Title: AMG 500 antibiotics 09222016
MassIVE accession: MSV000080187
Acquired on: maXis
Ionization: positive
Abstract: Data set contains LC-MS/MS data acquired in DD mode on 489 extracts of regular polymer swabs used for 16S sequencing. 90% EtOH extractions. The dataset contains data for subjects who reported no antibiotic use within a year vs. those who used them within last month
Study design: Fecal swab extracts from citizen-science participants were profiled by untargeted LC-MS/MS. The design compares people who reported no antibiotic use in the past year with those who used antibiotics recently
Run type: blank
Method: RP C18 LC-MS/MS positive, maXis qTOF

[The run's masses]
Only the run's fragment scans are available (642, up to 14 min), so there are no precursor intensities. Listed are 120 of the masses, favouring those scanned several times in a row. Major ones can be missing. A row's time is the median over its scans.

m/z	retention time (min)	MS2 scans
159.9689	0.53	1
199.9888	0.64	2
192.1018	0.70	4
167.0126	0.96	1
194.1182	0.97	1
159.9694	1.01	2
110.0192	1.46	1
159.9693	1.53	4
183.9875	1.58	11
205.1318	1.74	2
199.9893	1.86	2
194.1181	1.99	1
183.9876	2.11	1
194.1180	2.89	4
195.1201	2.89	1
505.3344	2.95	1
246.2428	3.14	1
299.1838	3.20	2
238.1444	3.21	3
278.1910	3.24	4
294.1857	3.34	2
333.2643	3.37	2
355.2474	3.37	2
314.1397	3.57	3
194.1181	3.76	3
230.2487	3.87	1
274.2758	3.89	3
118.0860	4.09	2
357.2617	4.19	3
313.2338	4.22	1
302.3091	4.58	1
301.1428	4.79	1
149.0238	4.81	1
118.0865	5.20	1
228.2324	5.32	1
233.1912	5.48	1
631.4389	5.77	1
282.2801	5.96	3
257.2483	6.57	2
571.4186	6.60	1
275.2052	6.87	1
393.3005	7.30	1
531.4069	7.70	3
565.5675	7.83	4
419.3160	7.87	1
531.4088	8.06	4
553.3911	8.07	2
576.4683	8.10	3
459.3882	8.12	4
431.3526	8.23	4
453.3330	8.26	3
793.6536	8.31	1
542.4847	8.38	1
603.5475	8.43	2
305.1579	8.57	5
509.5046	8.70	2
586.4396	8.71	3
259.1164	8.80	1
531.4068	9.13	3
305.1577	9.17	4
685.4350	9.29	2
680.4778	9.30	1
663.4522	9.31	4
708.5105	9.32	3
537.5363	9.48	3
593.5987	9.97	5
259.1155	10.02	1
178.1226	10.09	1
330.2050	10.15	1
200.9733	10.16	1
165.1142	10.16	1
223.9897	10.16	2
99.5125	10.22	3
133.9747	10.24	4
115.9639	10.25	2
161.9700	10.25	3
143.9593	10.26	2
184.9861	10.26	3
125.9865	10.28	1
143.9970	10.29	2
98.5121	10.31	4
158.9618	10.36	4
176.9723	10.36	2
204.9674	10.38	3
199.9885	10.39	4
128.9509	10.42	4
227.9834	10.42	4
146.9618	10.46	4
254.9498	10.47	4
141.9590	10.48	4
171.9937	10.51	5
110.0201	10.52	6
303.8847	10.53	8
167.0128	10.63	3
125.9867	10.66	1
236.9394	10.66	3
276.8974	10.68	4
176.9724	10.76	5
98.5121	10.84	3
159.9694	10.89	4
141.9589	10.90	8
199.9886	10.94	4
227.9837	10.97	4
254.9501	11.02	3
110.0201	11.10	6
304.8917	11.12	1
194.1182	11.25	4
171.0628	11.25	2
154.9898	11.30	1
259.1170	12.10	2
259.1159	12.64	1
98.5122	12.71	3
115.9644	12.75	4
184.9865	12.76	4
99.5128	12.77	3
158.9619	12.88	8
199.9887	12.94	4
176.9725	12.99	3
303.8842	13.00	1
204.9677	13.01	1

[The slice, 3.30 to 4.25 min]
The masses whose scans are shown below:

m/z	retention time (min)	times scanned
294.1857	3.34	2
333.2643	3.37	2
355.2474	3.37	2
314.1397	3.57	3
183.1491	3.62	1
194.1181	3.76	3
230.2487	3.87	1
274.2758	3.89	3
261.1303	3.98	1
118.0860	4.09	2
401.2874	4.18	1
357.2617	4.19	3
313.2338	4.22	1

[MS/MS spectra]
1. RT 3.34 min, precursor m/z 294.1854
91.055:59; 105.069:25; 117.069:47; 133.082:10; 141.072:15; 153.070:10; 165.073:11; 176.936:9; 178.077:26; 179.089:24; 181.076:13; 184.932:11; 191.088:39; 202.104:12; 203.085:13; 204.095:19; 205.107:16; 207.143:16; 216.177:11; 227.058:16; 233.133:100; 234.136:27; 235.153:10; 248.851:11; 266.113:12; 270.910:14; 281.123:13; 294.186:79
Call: Composition C20H24NO+; not identified further.

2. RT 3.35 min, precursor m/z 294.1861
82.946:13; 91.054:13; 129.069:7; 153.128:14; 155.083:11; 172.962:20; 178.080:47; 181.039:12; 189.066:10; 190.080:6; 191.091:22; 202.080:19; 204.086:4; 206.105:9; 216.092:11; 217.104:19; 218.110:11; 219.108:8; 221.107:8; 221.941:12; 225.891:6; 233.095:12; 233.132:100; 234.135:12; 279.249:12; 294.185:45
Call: Best ion formula, uncertain: C20H24NO+. Some main peaks are unassigned, so the spectrum may be mixed.

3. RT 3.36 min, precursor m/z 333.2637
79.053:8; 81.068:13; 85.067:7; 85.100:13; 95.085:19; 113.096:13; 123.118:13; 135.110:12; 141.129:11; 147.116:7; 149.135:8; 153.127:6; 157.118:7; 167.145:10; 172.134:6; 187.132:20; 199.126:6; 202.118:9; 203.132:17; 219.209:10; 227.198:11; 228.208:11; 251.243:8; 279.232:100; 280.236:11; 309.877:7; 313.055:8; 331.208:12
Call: C18H37O5+; most likely C18H36O5 as [M+H]+. No structure assigned. (p = 0.70).
Assigned peaks:
  79.053 C6H7+
  95.085 C7H11+
  113.096 C7H13O+
  123.118 C9H15+
  147.116 C11H15+
  153.127 C10H17O+
  187.132 C10H19O3+ loss of C8H18O2
  219.209 C16H27+
  279.232 C18H31O2+ loss of 3 H2O
Candidates for C18H36O5 [M+H]+, with the chance of each:
  Isophloionolic acid, O=C(O)CCCCCCCC(O)C(O)CCCCCCCCO 14%
  9,10,13-trihydroxystearic acid, CCCCCC(O)CCC(O)C(O)CCCCCCCC(=O)O 7%
  9,10,12-trihydroxyoctadecanoic acid, CCCCCCC(O)CC(O)C(O)CCCCCCCC(=O)O 5%
  11,12,13-trihydroxyoctadecanoic acid, CCCCCC(O)C(O)C(O)CCCCCCCCCC(=O)O 5%
  9,10,14-trihydroxyoctadecanoic acid, CCCCC(O)CCCC(O)C(O)CCCCCCCC(=O)O 4%
  none of these 65%

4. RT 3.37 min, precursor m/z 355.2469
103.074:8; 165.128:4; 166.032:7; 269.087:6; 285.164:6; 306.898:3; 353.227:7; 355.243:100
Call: Elutes with scan 3, and together they fit one molecule, C18H36O5, as [M+H]+ there and [M+Na]+ here. That would make the ion C18H36NaO5+.

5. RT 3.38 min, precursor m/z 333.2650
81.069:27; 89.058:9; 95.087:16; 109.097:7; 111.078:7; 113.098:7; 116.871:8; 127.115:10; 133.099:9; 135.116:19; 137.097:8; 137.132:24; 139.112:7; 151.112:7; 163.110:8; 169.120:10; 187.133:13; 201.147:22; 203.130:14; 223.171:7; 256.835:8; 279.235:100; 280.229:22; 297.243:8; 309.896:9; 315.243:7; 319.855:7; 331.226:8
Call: Best ion formula, uncertain: C18H37O5+. This scan alone may not settle the call.

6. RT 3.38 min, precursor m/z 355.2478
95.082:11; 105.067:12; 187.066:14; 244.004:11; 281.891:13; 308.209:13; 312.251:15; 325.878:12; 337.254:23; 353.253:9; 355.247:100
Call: Elutes with scan 3, and together they fit one molecule, C18H36O5, as [M+H]+ there and [M+Na]+ here. That would make the ion C18H36NaO5+.

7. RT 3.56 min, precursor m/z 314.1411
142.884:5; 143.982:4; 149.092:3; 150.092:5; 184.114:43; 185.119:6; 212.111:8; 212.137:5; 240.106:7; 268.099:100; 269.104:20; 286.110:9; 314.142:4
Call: Precursor loses C2H6O to 268.099. Formula candidates: C15H24NO4S+ 0.28.

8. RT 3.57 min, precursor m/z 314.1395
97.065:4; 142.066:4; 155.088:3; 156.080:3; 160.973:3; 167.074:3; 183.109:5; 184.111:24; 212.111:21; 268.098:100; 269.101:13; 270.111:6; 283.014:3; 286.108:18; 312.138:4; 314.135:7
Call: Likely Coumarin 314, CCOC(=O)c1cc2cc3c4c(c2oc1=O)CCCN4CCC3 (C18H19NO4, [M+H]+). (p = 0.87). Likely class: Coumarins and derivatives.
Assigned peaks:
  184.111 C13H14N+ loss of C5H6O4
  268.098 C16H14NO3+ loss of C2H6O
  270.111 C16H16NO3+ loss of C2H4O
  286.108 C16H16NO4+ loss of C2H4
  314.135 C18H20NO4+ precursor
Candidates for C18H19NO4 [M+H]+, with the chance of each:
  Coumarin 314, CCOC(=O)c1cc2cc3c4c(c2oc1=O)CCCN4CCC3 87%
  none of these 13%

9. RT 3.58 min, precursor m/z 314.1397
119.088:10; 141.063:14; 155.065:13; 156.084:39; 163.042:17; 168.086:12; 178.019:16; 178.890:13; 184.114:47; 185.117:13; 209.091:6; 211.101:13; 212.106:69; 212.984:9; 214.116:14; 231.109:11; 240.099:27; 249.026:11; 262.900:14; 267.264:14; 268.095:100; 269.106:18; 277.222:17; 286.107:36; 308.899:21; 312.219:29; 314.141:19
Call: Tentatively Coumarin 314, CCOC(=O)c1cc2cc3c4c(c2oc1=O)CCCN4CCC3 (C18H19NO4, [M+H]+).

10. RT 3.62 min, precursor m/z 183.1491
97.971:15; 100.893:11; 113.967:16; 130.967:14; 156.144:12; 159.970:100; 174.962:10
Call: Composition C10H19N2O+; not identified further. This scan alone may not settle the call. Some main peaks are unassigned, so the spectrum may be mixed.

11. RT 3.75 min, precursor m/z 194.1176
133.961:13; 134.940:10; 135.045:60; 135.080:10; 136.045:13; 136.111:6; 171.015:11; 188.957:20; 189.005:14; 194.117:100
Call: Best ion formula, uncertain: C11H16NO2+.

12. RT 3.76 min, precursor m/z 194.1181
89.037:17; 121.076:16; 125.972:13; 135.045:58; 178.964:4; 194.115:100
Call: Precursor loses C3H9N to 135.045. Formula candidates: C11H16NO2+ 0.19.

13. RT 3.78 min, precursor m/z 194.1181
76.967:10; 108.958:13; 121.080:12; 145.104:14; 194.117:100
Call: Composition C11H16NO2+; not identified further. This scan alone may not settle the call.

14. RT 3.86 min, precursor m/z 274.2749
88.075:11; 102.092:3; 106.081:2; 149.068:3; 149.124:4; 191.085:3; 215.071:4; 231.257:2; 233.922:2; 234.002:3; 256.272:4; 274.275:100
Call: Composition C16H36NO2+; not identified further.

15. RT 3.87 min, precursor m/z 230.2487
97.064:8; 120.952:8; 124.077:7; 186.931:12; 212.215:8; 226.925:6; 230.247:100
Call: Best ion formula, uncertain: C14H32NO+. This scan alone may not settle the call.

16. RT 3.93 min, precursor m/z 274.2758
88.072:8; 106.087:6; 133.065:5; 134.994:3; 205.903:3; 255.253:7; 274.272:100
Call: Best ion formula, uncertain: C16H36NO2+. This scan alone may not settle the call.

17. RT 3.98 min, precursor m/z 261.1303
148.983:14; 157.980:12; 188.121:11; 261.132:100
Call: Best ion formula, uncertain: C10H22NaO6+. This scan alone may not settle the call.

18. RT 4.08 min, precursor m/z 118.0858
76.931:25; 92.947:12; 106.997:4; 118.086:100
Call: Best ion formula, uncertain: C5H12NO2+.

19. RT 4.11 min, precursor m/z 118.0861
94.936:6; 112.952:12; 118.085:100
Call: Best ion formula, uncertain: C5H12NO2+. This scan alone may not settle the call.

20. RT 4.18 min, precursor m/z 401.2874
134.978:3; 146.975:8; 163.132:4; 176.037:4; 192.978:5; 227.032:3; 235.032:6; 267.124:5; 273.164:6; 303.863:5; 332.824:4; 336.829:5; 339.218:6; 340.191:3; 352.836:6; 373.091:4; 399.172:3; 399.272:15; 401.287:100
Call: Best ion formula, uncertain: C20H42NaO6+. Another ion of the same compound would help confirm this.

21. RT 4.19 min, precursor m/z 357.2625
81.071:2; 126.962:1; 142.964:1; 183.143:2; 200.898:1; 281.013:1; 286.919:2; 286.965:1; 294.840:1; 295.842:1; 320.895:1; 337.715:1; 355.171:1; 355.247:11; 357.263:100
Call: Best ion formula, uncertain: C18H38NaO5+. Another ion of the same compound would help confirm this.

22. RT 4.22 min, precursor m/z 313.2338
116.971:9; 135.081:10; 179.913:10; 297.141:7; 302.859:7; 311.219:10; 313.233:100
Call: Composition C16H34NaO4+; not identified further. Another ion of the same compound would help confirm this.

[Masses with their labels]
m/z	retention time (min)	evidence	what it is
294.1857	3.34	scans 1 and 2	probably C20H24NO+
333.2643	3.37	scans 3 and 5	probably C18H36O5 [M+H]+
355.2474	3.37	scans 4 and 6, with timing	probably [M+Na]+ of the molecule that gives 333.2643 (C18H36O5)
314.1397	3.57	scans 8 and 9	likely Coumarin 314, C18H19NO4 [M+H]+, usually a lab contaminant
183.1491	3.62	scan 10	probably C10H19N2O+ (the spectrum may be mixed)
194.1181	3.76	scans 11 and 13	tentatively C11H16NO2+
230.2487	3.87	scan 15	tentatively C14H32NO+
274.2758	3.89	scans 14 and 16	probably C16H36NO2+
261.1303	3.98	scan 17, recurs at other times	tentatively C10H22NaO6+ (perhaps background, or a peak's tail)
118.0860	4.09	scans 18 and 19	tentatively C5H12NO2+
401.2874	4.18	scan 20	tentatively C20H42NaO6+
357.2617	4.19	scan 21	tentatively C18H38NaO5+
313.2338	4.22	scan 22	probably C16H34NaO4+

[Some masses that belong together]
- At 3.37 min, 2 masses probably come from one molecule, C18H36O5: 333.2643 [M+H]+ and 355.2474 [M+Na]+.